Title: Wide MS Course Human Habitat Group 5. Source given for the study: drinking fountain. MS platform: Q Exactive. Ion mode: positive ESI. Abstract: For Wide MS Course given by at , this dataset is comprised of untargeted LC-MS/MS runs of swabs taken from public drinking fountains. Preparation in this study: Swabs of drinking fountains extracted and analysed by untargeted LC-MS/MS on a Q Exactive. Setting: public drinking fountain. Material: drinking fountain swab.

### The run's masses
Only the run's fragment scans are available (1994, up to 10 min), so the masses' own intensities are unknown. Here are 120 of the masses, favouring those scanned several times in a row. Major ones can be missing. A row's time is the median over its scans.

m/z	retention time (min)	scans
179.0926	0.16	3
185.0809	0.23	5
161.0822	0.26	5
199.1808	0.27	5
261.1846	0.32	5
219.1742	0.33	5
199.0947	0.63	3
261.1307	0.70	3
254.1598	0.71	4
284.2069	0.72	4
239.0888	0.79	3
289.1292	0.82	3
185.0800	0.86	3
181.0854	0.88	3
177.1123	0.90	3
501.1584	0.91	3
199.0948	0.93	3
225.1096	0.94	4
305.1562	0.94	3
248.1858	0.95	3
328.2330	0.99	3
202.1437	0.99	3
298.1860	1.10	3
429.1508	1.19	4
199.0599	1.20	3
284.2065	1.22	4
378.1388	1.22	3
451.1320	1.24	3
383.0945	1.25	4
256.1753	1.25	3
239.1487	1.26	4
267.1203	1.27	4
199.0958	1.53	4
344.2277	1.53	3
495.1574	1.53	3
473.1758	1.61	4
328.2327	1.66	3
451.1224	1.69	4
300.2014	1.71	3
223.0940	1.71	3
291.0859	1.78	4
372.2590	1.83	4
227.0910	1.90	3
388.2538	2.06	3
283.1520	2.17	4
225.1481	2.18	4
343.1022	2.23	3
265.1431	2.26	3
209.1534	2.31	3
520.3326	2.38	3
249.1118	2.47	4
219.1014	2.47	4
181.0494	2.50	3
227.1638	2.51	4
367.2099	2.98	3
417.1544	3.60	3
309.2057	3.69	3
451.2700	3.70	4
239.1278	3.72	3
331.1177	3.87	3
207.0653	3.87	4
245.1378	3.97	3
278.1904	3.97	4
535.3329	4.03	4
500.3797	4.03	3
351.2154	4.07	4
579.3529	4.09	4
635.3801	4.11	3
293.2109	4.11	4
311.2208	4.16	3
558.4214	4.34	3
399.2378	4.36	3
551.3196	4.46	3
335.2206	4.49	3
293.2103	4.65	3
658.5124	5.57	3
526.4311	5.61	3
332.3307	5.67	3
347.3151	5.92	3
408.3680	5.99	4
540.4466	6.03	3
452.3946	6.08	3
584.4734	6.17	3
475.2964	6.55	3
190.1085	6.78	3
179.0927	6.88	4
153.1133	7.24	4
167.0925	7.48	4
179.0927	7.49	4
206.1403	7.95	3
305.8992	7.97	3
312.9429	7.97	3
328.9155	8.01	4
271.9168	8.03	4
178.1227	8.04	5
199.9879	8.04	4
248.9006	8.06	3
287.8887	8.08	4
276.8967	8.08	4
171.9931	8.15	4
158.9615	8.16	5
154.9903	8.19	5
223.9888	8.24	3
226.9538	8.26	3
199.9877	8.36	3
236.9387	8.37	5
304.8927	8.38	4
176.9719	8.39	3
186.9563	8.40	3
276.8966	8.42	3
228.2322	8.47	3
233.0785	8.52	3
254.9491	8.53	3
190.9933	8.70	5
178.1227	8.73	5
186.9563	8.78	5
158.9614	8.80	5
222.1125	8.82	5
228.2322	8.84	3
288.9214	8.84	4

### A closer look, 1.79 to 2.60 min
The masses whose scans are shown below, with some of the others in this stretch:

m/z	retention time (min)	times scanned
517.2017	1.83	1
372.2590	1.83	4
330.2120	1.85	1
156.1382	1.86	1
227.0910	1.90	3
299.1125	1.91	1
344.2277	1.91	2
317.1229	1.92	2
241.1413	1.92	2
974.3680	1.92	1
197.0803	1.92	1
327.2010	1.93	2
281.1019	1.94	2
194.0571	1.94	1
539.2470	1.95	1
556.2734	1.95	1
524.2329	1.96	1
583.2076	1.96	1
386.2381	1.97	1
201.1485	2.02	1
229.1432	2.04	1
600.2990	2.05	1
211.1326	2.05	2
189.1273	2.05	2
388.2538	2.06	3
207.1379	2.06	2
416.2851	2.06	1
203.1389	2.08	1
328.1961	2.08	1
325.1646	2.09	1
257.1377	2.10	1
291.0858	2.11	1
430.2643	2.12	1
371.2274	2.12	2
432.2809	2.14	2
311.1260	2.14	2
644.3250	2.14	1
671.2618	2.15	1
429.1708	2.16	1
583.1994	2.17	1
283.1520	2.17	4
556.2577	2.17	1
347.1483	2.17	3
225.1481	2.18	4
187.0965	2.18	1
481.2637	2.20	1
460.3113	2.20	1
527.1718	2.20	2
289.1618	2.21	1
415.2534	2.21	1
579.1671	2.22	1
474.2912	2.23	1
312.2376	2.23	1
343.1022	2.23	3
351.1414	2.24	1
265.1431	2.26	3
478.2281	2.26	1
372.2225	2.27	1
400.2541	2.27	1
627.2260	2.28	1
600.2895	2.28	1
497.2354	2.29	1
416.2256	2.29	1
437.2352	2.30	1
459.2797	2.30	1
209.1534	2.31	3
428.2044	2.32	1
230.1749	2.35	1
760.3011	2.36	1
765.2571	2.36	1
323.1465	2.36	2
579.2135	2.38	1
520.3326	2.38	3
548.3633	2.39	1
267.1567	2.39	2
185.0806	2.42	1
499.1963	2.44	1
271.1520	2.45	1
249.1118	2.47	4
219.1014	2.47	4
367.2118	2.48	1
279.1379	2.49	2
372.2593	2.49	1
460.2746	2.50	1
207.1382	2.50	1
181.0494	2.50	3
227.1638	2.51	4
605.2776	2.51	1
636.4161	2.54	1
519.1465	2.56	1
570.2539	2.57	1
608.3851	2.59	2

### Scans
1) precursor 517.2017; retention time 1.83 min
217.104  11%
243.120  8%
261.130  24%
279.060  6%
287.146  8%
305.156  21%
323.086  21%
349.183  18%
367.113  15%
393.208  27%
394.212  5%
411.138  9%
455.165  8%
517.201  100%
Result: C18H39NaO13P+; most likely C18H39O13P as [M+Na]+. No structure assigned. Class: Organic phosphoric acids and derivatives.
Annotated peaks:
217.104 = C8H18NaO5+
243.120 = C10H20NaO5+
261.130 = C10H22NaO6+
279.060 = C8H17NaO7P+
287.146 = C12H24NaO6+
305.156 = C12H26NaO7+
323.086 = C10H21NaO8P+
349.183 = C14H30NaO8+
367.113 = C12H25NaO9P+
411.138 = C14H29NaO10P+
455.165 = C16H33NaO11P+
517.201 = precursor
Possible structures for C18H39O13P [M+Na]+ (probability):
O=P(O)(O)OCCOCCOCCOCCOCCOCCOCCOCCOCCO (in silico) (0.14)
none of these (0.86)

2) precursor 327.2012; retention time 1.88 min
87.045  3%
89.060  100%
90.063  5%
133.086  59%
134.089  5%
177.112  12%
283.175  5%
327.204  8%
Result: The ion is C14H31O8+. Class: Organooxygen compounds.
Annotated peaks:
89.060 = C4H9O2+
177.112 = C8H17O4+
283.175 = C12H27O7+
327.204 = precursor

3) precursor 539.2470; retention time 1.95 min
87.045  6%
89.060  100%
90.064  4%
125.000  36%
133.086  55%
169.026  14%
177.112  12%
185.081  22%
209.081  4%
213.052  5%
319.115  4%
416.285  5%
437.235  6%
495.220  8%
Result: C20H44O14P+; most likely C20H43O14P as [M+H]+. No structure assigned. Class: Organic phosphoric acids and derivatives.
Annotated peaks:
87.045 = C4H7O2+
89.060 = C4H9O2+
125.000 = C2H6O4P+
169.026 = C4H10O5P+
177.112 = C8H17O4+
185.081 = C9H13O4+
213.052 = C6H14O6P+
495.220 = C18H40O13P+
Possible structures for C20H43O14P [M+H]+ (probability):
O=P(O)(O)OCCOCCOCCOCCOCCOCCOCCOCCOCCOCCO (in silico) (0.09)
O=P(O)(OCCOCCOCCOCCOCCO)OCCOCCOCCOCCOCCO (in silico) (0.08)
none of these (0.83)

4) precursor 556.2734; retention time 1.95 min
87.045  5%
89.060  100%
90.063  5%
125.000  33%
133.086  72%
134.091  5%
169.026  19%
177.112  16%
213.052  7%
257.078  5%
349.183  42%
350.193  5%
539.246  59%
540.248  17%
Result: Comes out with scan 3, and the two masses fit one molecule, C20H43O14P, as [M+H]+ there and [M+NH4]+ here. The ion is then C20H47NO14P+.
Annotated peaks:
87.045 = C4H7O2+
89.060 = C4H9O2+
125.000 = C2H6O4P+
169.026 = C4H10O5P+
177.112 = C8H17O4+
213.052 = C6H14O6P+
257.078 = C8H18O7P+
539.246 = C20H44O14P+
Possible structures for C20H43O14P [M+NH4]+ (probability):
O=P(O)(O)OCCOCCOCCOCCOCCOCCOCCOCCOCCOCCO (in silico) (0.14)
O=P(O)(OCCOCCOCCOCCOCCO)OCCOCCOCCOCCOCCO (in silico) (0.05)
none of these (0.81)

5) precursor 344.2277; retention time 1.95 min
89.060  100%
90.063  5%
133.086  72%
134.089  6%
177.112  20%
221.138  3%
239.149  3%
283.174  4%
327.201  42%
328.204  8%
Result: [M+NH4]+ of C14H30O8: heptaethylene glycol, OCCOCCOCCOCCOCCOCCOCCO. Class: Organooxygen compounds.
Annotated peaks:
89.060 = C4H9O2+ from *CCOCCO
177.112 = C8H17O4+ from *CCOCCOCCOCCO
327.201 = C14H31O8+
Possible structures for C14H30O8 [M+NH4]+ (probability):
heptaethylene glycol, OCCOCCOCCOCCOCCOCCOCCO (0.96)
none of these (0.04)

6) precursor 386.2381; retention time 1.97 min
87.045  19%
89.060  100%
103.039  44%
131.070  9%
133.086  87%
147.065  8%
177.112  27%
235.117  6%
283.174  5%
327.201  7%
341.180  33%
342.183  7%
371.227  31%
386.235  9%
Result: C16H36NO9+; most likely C16H32O9 as [M+NH4]+. No structure assigned.
Annotated peaks:
87.045 = C4H7O2+
89.060 = C4H9O2+
103.039 = C4H7O3+
131.070 = C6H11O3+
147.065 = C6H11O4+
177.112 = C8H17O4+
327.201 = C14H31O8+
341.180 = C14H29O9+
386.235 = precursor
Possible structures for C16H32O9 [M+NH4]+ (probability):
CCOC(=O)COCCOCCOCCOCCOCCOCCO (0.14)
none of these (0.86)

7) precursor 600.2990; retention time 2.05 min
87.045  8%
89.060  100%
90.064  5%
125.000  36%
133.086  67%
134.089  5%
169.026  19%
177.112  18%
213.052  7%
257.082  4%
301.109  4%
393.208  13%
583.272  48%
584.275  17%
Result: C22H51NO15P+; most likely C22H47O15P as [M+NH4]+. No structure assigned. Class: Organic phosphoric acids and derivatives.
Annotated peaks:
87.045 = C4H7O2+
89.060 = C4H9O2+
125.000 = C2H6O4P+
169.026 = C4H10O5P+
177.112 = C8H17O4+
213.052 = C6H14O6P+
257.082 = C15H13O4+
583.272 = C22H48O15P+
Possible structures for C22H47O15P [M+NH4]+ (probability):
O=P(O)(O)OCCOCCOCCOCCOCCOCCOCCOCCOCCOCCOCCO (in silico) (0.20)
none of these (0.80)

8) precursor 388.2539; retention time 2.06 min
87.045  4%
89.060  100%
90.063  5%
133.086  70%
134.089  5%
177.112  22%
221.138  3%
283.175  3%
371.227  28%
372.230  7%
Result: [M+NH4]+ of C16H34O9: Octaethylene glycol, OCCOCCOCCOCCOCCOCCOCCOCCO. Class: Organooxygen compounds.
Annotated peaks:
87.045 = C4H7O2+
89.060 = C4H9O2+ from *CCOCCO
177.112 = C8H17O4+ from *CCOCCOCCOCCO
371.227 = C16H35O9+
Possible structures for C16H34O9 [M+NH4]+ (probability):
Octaethylene glycol, OCCOCCOCCOCCOCCOCCOCCOCCO (0.90)
none of these (0.10)

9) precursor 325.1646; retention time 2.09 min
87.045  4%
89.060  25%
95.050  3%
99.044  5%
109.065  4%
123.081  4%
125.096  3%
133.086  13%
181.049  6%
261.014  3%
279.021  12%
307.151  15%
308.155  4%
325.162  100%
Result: Small ions: 125.096 C8H13O+, 123.081 C8H11O+, 109.065 C7H9O+, 99.044 C5H7O2+, 95.050 C6H7O+, 89.060 C4H9O2+, 87.045 C4H7O2+.

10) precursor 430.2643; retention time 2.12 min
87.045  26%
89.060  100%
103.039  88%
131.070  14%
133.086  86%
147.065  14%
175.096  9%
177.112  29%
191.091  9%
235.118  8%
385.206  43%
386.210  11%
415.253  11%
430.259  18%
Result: C18H40NO10+; most likely C18H36O10 as [M+NH4]+. No structure assigned.
Annotated peaks:
87.045 = C4H7O2+
89.060 = C4H9O2+
103.039 = C4H7O3+
131.070 = C6H11O3+
147.065 = C6H11O4+
175.096 = C8H15O4+
177.112 = C8H17O4+
191.091 = C8H15O5+
235.118 = C10H19O6+
385.206 = C16H33O10+
Possible structures for C18H36O10 [M+NH4]+ (probability):
CCOC(=O)COCCOCCOCCOCCOCCOCCOCCO (0.35)
COC(=O)CCOCCOCCOCCOCCOCCOCCOCCO (0.13)
none of these (0.52)

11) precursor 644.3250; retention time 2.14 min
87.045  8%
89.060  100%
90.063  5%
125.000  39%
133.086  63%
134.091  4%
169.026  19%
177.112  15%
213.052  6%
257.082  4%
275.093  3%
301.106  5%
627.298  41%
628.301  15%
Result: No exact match. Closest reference: dodecaethylene glycol, OCCOCCOCCOCCOCCOCCOCCOCCOCCOCCOCCOCCO ([M+NH4]+ 564.3590), shifted by +79.9663 (+HO3P). Ion C24H55NO16P+, neutral C24H51O16P. The scaffold is a hypothesis.
Annotated peaks:
87.045 = C4H7O2+
89.060 = C4H9O2+
169.026 = C4H10O5P+
177.112 = C8H17O4+
213.052 = C6H14O6P+
301.106 = C10H22O8P+
627.298 = C24H52O16P+

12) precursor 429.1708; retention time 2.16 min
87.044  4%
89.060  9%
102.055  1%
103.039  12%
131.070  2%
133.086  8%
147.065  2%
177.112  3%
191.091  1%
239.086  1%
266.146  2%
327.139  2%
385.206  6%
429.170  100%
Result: Small ions: 131.070 C6H11O3+, 103.039 C4H7O3+, 102.055 C4H8NO2+, 89.060 C4H9O2+, 87.044 C4H7O2+.

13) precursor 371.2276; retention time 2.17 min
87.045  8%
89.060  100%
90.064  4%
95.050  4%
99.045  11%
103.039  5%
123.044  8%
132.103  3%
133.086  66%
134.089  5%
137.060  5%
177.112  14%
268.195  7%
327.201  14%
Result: Comes out with scan 8, and together they fit one molecule, C16H34O9, as [M+NH4]+ there and [M+H]+ here. [M+H]+ of C16H34O9, probably Octaethylene glycol, OCCOCCOCCOCCOCCOCCOCCOCCO. Class: Organooxygen compounds.
Annotated peaks:
87.045 = C4H7O2+
89.060 = C4H9O2+ from *CCOCCO
99.045 = C5H7O2+
103.039 = C4H7O3+
123.044 = C7H7O2+
137.060 = C8H9O2+
177.112 = C8H17O4+ from *CCOCCOCCOCCO
327.201 = C14H31O8+
Possible structures for C16H34O9 [M+H]+ (probability):
Octaethylene glycol, OCCOCCOCCOCCOCCOCCOCCOCCO (0.87)
none of these (0.13)

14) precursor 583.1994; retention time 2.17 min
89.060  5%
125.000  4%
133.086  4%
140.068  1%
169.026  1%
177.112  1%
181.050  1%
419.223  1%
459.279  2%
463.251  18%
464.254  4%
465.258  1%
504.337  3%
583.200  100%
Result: Small ions: 89.060 C4H9O2+.

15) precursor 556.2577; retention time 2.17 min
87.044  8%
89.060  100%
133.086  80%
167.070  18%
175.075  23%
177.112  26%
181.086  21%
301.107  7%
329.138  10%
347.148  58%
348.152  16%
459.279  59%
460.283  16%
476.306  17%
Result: Small ions: 89.060 C4H9O2+, 87.044 C4H7O2+.

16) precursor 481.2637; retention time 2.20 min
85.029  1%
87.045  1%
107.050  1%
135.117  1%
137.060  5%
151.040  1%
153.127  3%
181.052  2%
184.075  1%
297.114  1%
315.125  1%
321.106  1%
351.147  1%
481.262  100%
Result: Small ions: 153.127 C10H17O+, 135.117 C10H15+.

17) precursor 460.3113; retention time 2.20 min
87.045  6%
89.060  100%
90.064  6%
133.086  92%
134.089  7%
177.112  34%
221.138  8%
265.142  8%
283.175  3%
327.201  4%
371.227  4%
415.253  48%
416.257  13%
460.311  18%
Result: [M+NH4]+ of C20H42O10; best candidate, uncertain: PEG-10EO, CCOCCOCCOCCOCCOCCOCCOCCOCCOCCO. Class: Organooxygen compounds.
Annotated peaks:
87.045 = C4H7O2+
89.060 = C4H9O2+
177.112 = C8H17O4+
221.138 = C10H21O5+
327.201 = C14H31O8+
371.227 = C16H35O9+
415.253 = C18H39O10+
460.311 = precursor
Possible structures for C20H42O10 [M+NH4]+ (probability):
PEG-10EO, CCOCCOCCOCCOCCOCCOCCOCCOCCOCCO (0.55)
none of these (0.45)

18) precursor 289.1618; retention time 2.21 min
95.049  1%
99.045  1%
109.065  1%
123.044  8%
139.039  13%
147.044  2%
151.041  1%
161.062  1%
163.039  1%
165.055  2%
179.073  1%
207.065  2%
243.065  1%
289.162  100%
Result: Small ions: 95.049 C6H7O+.

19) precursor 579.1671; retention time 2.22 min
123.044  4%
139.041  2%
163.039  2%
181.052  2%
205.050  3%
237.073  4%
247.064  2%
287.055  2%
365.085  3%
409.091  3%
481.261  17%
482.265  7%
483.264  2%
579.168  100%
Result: Best ion formula, uncertain: C25H32NaO14+.

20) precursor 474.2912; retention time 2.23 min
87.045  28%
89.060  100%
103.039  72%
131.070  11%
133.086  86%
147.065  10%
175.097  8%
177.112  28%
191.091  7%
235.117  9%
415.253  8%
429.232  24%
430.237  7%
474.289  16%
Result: C20H44NO11+; most likely C20H40O11 as [M+NH4]+. No structure assigned.
Annotated peaks:
87.045 = C4H7O2+
89.060 = C4H9O2+
103.039 = C4H7O3+
131.070 = C6H11O3+
147.065 = C6H11O4+
175.097 = C8H15O4+
177.112 = C8H17O4+
191.091 = C8H15O5+
235.117 = C10H19O6+
415.253 = C18H39O10+
429.232 = C18H37O11+
474.289 = precursor
Possible structures for C20H40O11 [M+NH4]+ (probability):
CCOC(=O)COCCOCCOCCOCCOCCOCCOCCOCCO (in silico) (0.19)
none of these (0.81)

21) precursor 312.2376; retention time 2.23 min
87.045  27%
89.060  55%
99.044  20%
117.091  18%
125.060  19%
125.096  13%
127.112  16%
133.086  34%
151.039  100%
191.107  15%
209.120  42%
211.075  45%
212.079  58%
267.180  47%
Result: C14H34NO6+; most likely C14H30O6 as [M+NH4]+. No structure assigned.
Annotated peaks:
87.045 = C4H7O2+
89.060 = C4H9O2+
99.044 = C5H7O2+
117.091 = C6H13O2+
125.060 = C7H9O2+
125.096 = C8H13O+
127.112 = C8H15O+
267.180 = C12H27O6+

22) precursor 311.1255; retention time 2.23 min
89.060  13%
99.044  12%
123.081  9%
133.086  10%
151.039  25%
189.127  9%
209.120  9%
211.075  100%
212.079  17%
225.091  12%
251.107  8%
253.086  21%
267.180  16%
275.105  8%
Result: Small ions: 123.081 C8H11O+, 99.044 C5H7O2+, 89.060 C4H9O2+.

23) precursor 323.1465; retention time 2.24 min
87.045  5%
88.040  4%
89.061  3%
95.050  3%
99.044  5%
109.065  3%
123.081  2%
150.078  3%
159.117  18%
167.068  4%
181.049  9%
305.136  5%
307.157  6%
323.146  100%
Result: C15H24NaO6+; most likely C15H24O6 as [M+Na]+. No structure assigned.
Annotated peaks:
87.045 = C4H7O2+
95.050 = C6H7O+
99.044 = C5H7O2+
109.065 = C7H9O+
123.081 = C8H11O+
159.117 = C12H15+
167.068 = C7H12NaO3+
181.049 = C9H9O4+
305.136 = C15H22NaO5+
323.146 = precursor

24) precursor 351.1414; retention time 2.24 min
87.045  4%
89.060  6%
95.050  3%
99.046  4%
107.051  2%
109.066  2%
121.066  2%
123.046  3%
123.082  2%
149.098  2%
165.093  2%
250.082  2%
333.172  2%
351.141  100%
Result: Small ions: 89.060 C4H9O2+, 87.045 C4H7O2+.

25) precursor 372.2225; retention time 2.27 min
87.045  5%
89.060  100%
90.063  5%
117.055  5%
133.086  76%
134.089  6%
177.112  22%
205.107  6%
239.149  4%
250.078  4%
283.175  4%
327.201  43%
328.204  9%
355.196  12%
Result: C15H34NO9+; most likely C15H30O9 as [M+NH4]+. No structure assigned. Class: Carboxylic acids and derivatives.
Annotated peaks:
87.045 = C4H7O2+
89.060 = C4H9O2+
117.055 = C5H9O3+
177.112 = C8H17O4+
327.201 = C14H31O8+
355.196 = C15H31O9+
Possible structures for C15H30O9 [M+NH4]+ (probability):
O=C(O)CCOCCOCCOCCOCCOCCOCCO (0.43)
COC(=O)COCCOCCOCCOCCOCCOCCO (0.09)
none of these (0.48)

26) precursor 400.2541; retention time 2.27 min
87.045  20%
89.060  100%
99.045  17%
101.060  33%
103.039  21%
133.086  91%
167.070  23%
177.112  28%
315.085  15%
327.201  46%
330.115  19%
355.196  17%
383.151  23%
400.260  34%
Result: C17H38NO9+; most likely C17H34O9 as [M+NH4]+. No structure assigned. A better scan would help confirm this.
Annotated peaks:
89.060 = C4H9O2+
101.060 = C5H9O2+
103.039 = C4H7O3+
167.070 = C9H11O3+
177.112 = C8H17O4+
327.201 = C14H31O8+
355.196 = C15H31O9+
Possible structures for C17H34O9 [M+NH4]+ (probability):
CCOC(=O)CCOCCOCCOCCOCCOCCOCCO (0.18)
OCCOCCOCCOCCOCCOCCOCCOCC1CO1 (0.08)
none of these (0.74)

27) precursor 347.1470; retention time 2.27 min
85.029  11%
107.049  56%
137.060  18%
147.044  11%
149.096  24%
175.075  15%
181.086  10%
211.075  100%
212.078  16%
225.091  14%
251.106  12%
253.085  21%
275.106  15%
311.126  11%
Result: Tentatively Oc1ccc2cc1-c1cc(ccc1O)CC(O)C(O)CC(O)C(O)C2 or a related isomer (C19H22O6, [M+H]+).
Annotated peaks:
85.029 = C4H5O2+
107.049 = C7H7O+
137.060 = C8H9O2+
147.044 = C9H7O2+
149.096 = C10H13O+
175.075 = C11H11O2+
181.086 = C10H13O3+
211.075 = C14H11O2+
225.091 = C15H13O2+
251.106 = C17H15O2+
253.085 = C16H13O3+
Possible structures for C19H22O6 [M+H]+ (probability):
Oc1ccc2cc1-c1cc(ccc1O)CC(O)C(O)CC(O)C(O)C2 (0.35)
Oc1ccc2cc1-c1cc(ccc1O)CC(O)C(O)C(O)CC(O)C2 (0.10)
none of these (0.55)

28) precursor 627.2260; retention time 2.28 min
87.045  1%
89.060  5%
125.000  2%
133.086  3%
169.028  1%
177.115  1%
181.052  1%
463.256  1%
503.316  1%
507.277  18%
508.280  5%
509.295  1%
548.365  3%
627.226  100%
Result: Small ions: 89.060 C4H9O2+.

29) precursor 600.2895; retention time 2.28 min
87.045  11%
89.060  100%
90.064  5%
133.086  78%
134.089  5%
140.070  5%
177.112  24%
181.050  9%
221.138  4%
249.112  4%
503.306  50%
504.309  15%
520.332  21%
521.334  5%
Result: [M+NH4]+ of C22H46O15S; best candidate, uncertain: O=S(=O)(O)OCCOCCOCCOCCOCCOCCOCCOCCOCCOCCOCCO.
Annotated peaks:
87.045 = C4H7O2+
89.060 = C4H9O2+
177.112 = C8H17O4+
181.050 = C9H9O4+
503.306 = C22H47O12+
Possible structures for C22H46O15S [M+NH4]+ (probability):
O=S(=O)(O)OCCOCCOCCOCCOCCOCCOCCOCCOCCOCCOCCO (0.65)
none of these (0.35)

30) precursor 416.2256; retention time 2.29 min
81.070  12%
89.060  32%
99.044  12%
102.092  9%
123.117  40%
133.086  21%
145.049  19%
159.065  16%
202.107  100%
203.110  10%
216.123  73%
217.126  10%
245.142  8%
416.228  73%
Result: Best ion formula, uncertain: C20H34NO8+. A better scan would help confirm this.
Annotated peaks:
81.070 = C6H9+
89.060 = C4H9O2+
99.044 = C5H7O2+
102.092 = C5H12NO+
123.117 = C9H15+
145.049 = C6H9O4+
159.065 = C7H11O4+
202.107 = C9H16NO4+
216.123 = C10H18NO4+
416.228 = precursor

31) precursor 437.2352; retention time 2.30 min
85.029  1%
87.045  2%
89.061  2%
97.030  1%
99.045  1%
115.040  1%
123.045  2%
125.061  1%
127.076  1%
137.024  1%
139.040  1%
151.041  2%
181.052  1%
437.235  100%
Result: Best ion formula, uncertain: C18H38NaO10+. Another ion of the same compound would help confirm this.

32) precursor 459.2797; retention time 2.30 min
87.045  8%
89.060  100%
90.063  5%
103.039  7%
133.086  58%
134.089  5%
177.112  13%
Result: Tentative: decaethylene glycol (C20H42O11, [M+H]+), OCCOCCOCCOCCOCCOCCOCCOCCOCCOCCO, or a close isomer. (Organooxygen compounds).
Annotated peaks:
87.045 = C4H7O2+
89.060 = C4H9O2+
177.112 = C8H17O4+

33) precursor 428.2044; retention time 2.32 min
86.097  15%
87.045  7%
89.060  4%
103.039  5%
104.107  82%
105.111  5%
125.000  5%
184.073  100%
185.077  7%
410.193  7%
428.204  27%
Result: Lipid LPC 9:1;O2 (C17H34NO9P, [M+H]+); chains and positions are not fixed.
Annotated peaks:
86.097 = C5H12N+
87.045 = C4H7O2+
89.060 = C4H9O2+
103.039 = C4H7O3+
104.107 = C5H14NO+
125.000 = C2H6O4P+
184.073 = C5H15NO4P+
410.193 = C17H33NO8P+
428.204 = precursor

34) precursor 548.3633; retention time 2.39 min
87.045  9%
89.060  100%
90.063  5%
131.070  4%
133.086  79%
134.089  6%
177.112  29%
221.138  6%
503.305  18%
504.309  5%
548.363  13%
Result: C24H54NO12+; most likely C24H50O12 as [M+NH4]+. No structure assigned. Class: Organooxygen compounds.
Annotated peaks:
87.045 = C4H7O2+
89.060 = C4H9O2+
177.112 = C8H17O4+
221.138 = C10H21O5+
503.305 = C22H47O12+
548.363 = precursor
Possible structures for C24H50O12 [M+NH4]+ (probability):
CCOCCOCCOCCOCCOCCOCCOCCOCCOCCOCCOCCO (in silico) (0.13)
none of these (0.87)

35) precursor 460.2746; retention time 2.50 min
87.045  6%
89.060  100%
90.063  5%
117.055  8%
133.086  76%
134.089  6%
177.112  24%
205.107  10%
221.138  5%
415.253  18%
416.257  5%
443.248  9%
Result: C19H42NO11+; most likely C19H38O11 as [M+NH4]+. No structure assigned. Class: Carboxylic acids and derivatives.
Annotated peaks:
87.045 = C4H7O2+
89.060 = C4H9O2+
117.055 = C5H9O3+
177.112 = C8H17O4+
205.107 = C9H17O5+
221.138 = C10H21O5+
415.253 = C18H39O10+
443.248 = C19H39O11+
Possible structures for C19H38O11 [M+NH4]+ (probability):
O=COCCOCCOCCOCCOCCOCCOCCOCCOCCO (in silico) (0.18)
O=C(O)CCOCCOCCOCCOCCOCCOCCOCCOCCO (0.12)
none of these (0.70)

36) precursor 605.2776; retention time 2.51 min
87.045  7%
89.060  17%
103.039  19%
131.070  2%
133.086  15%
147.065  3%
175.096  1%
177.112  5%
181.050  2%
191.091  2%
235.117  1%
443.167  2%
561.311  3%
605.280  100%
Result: Small ions: 103.039 C4H7O3+, 89.060 C4H9O2+, 87.045 C4H7O2+.

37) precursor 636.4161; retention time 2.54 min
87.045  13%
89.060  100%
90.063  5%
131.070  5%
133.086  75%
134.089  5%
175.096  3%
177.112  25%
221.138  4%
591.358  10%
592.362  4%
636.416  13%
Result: C28H62NO14+; most likely C28H58O14 as [M+NH4]+. No structure assigned. Class: Organooxygen compounds.
Annotated peaks:
87.045 = C4H7O2+
89.060 = C4H9O2+
131.070 = C6H11O3+
177.112 = C8H17O4+
221.138 = C10H21O5+
591.358 = C26H55O14+
636.416 = precursor
Possible structures for C28H58O14 [M+NH4]+ (probability):
CCOCCOCCOCCOCCOCCOCCOCCOCCOCCOCCOCCOCCOCCO (0.19)
OCCOCCOCCOCCOCCOCCOCCCCOCCOCCOCCOCCOCCOCCO (in silico) (0.13)
none of these (0.68)

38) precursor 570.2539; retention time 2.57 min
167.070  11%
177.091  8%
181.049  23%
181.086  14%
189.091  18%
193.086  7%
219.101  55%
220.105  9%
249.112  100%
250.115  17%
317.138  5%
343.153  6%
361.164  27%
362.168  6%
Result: C27H40NO12+; most likely C27H36O12 as [M+NH4]+. No structure assigned.
Annotated peaks:
167.070 = C9H11O3+
177.091 = C11H13O2+
181.049 = C9H9O4+
181.086 = C10H13O3+
189.091 = C12H13O2+
193.086 = C11H13O3+
219.101 = C13H15O3+
249.112 = C14H17O4+
317.138 = C18H21O5+
343.153 = C20H23O5+
361.164 = C20H25O6+

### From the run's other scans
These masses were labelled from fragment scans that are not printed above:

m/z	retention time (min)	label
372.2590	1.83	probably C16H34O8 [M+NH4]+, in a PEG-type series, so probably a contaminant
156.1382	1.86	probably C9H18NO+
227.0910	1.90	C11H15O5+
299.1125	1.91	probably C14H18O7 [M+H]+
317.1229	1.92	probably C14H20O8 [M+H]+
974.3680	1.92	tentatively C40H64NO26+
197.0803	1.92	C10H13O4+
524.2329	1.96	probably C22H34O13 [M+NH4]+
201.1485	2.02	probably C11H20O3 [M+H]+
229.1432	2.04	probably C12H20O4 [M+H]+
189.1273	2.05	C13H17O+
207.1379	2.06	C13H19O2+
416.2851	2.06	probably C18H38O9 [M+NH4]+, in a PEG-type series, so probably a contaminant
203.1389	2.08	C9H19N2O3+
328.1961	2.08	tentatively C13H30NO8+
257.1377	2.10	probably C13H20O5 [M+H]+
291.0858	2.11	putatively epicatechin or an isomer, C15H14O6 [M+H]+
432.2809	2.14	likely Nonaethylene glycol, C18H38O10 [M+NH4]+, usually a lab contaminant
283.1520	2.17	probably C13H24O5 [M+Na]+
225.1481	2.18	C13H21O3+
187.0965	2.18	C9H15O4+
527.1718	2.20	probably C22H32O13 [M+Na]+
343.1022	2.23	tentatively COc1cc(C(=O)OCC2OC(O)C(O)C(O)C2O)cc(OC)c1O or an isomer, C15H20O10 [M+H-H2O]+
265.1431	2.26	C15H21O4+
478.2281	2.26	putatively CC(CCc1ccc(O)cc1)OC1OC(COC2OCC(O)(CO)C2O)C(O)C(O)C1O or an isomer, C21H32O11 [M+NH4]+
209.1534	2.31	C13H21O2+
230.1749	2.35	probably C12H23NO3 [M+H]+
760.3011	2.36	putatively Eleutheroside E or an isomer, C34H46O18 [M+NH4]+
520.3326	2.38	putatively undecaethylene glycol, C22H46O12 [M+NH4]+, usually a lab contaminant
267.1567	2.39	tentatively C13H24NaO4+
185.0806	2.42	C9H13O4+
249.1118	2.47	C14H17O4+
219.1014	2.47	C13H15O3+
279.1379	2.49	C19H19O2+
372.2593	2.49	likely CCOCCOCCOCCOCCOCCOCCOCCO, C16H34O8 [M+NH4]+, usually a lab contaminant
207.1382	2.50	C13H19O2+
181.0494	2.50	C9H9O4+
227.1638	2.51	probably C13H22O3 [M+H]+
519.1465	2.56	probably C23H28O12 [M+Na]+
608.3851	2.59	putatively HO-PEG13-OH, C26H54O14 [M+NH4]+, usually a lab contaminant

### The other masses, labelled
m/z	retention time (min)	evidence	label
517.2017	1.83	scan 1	probably C18H39O13P [M+Na]+
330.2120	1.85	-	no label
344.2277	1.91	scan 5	heptaethylene glycol, C14H30O8 [M+NH4]+, usually a lab contaminant
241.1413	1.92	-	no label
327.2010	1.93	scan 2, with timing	probably [M+H]+ of the molecule that gives 344.2277 (heptaethylene glycol), usually a lab contaminant
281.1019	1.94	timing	probably [M+H-2H2O]+ of the molecule that gives 317.1229 (C14H20O8)
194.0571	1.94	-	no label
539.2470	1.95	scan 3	probably C20H43O14P [M+H]+
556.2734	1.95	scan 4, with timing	probably [M+NH4]+ of the molecule that gives 539.2470 (C20H43O14P)
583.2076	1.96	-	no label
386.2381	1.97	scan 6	probably C16H32O9 [M+NH4]+, in a PEG-type series, so probably a contaminant
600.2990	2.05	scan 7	probably C22H47O15P [M+NH4]+
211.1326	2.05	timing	probably [M+H-H2O]+ of the molecule that gives 229.1432 (C12H20O4)
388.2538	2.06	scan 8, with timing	probably [M+NH4]+ of the molecule that gives 371.2274 (likely Octaethylene glycol), usually a lab contaminant
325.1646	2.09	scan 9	no label
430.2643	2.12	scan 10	probably C18H36O10 [M+NH4]+, in a PEG-type series, so probably a contaminant
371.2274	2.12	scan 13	likely Octaethylene glycol, C16H34O9 [M+H]+, usually a lab contaminant
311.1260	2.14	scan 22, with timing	probably [M+H-2H2O]+ of the molecule that gives 347.1483 (tentatively Oc1ccc2cc1-c1cc(ccc1O)CC(O)C(O)CC(O)C(O)C2 or an isomer)
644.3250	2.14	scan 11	probably C24H51O16P [M+NH4]+
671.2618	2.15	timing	probably [M+2Na-H]+ of the molecule that gives 644.3250 (C24H51O16P)
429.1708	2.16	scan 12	no label
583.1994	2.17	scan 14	no label
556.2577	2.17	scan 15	no label
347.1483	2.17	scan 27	tentatively Oc1ccc2cc1-c1cc(ccc1O)CC(O)C(O)CC(O)C(O)C2 or an isomer, C19H22O6 [M+H]+
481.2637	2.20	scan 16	no label
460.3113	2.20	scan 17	tentatively PEG-10EO, C20H42O10 [M+NH4]+, usually a lab contaminant
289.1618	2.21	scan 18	no label
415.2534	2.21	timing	probably [M+H]+ of the molecule that gives 432.2809 (likely Nonaethylene glycol), usually a lab contaminant
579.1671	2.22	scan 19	tentatively C25H32NaO14+
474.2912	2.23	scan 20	probably C20H40O11 [M+NH4]+, in a PEG-type series, so probably a contaminant
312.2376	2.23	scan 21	probably C14H30O6 [M+NH4]+
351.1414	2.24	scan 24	no label
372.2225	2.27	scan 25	probably C15H30O9 [M+NH4]+
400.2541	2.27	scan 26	probably C17H34O9 [M+NH4]+
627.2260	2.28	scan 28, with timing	probably [M+2Na-H]+ of the molecule that gives 600.2895 (tentatively O=S(=O)(O)OCCOCCOCCOCCOCCOCCOCCOCCOCCOCCOCCO), usually a lab contaminant
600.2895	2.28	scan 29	tentatively O=S(=O)(O)OCCOCCOCCOCCOCCOCCOCCOCCOCCOCCOCCO, C22H46O15S [M+NH4]+, usually a lab contaminant
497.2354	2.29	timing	probably [M+K]+ of the molecule that gives 459.2797 (tentatively decaethylene glycol or an isomer), usually a lab contaminant
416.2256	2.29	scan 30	tentatively C20H34NO8+
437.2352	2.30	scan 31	tentatively C18H38NaO10+
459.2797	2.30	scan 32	tentatively decaethylene glycol or an isomer, C20H42O11 [M+H]+, usually a lab contaminant
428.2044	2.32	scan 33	LPC 9:1;O2, C17H34NO9P [M+H]+
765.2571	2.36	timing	probably [M+Na]+ of the molecule that gives 760.3011 (putatively Eleutheroside E or an isomer)
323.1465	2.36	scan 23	probably C15H24O6 [M+Na]+
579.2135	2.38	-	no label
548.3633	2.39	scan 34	probably C24H50O12 [M+NH4]+, in a PEG-type series, so probably a contaminant
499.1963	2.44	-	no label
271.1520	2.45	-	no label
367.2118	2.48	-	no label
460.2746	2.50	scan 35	probably C19H38O11 [M+NH4]+
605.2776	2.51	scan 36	no label
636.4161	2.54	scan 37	probably C28H58O14 [M+NH4]+, in a PEG-type series, so probably a contaminant
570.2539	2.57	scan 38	probably C27H36O12 [M+NH4]+

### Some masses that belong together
- At 1.91 min, 2 masses probably come from one molecule, heptaethylene glycol (C14H30O8), usually a lab contaminant: 344.2277 [M+NH4]+ and 327.2010 [M+H]+.
- At 1.92 min, 2 masses probably come from one molecule, C14H20O8: 317.1229 [M+H]+ and 281.1019 [M+H-2H2O]+.
- At 1.95 min, 2 masses probably come from one molecule, C20H43O14P: 539.2470 [M+H]+ and 556.2734 [M+NH4]+.
- At 2.04 min, 2 masses probably come from one molecule, C12H20O4: 229.1432 [M+H]+ and 211.1326 [M+H-H2O]+.
- At 2.12 min, 2 masses probably come from one molecule, likely Octaethylene glycol (C16H34O9), usually a lab contaminant: 371.2274 [M+H]+ and 388.2538 [M+NH4]+.
- At 2.14 min, 2 masses probably come from one molecule, likely Nonaethylene glycol (C18H38O10), usually a lab contaminant: 432.2809 [M+NH4]+ and 415.2534 [M+H]+.
- At 2.14 min, 2 masses probably come from one molecule, C24H51O16P: 644.3250 [M+NH4]+ and 671.2618 [M+2Na-H]+.
- At 2.17 min, 2 masses probably come from one molecule, tentatively Oc1ccc2cc1-c1cc(ccc1O)CC(O)C(O)CC(O)C(O)C2 or an isomer (C19H22O6): 347.1483 [M+H]+ and 311.1260 [M+H-2H2O]+.
- At 2.28 min, 2 masses probably come from one molecule, tentatively O=S(=O)(O)OCCOCCOCCOCCOCCOCCOCCOCCOCCOCCOCCO (C22H46O15S), usually a lab contaminant: 600.2895 [M+NH4]+ and 627.2260 [M+2Na-H]+.
- At 2.30 min, 2 masses probably come from one molecule, tentatively decaethylene glycol or an isomer (C20H42O11), usually a lab contaminant: 459.2797 [M+H]+ and 497.2354 [M+K]+.
- At 2.36 min, 2 masses probably come from one molecule, putatively Eleutheroside E or an isomer (C34H46O18): 760.3011 [M+NH4]+ and 765.2571 [M+Na]+.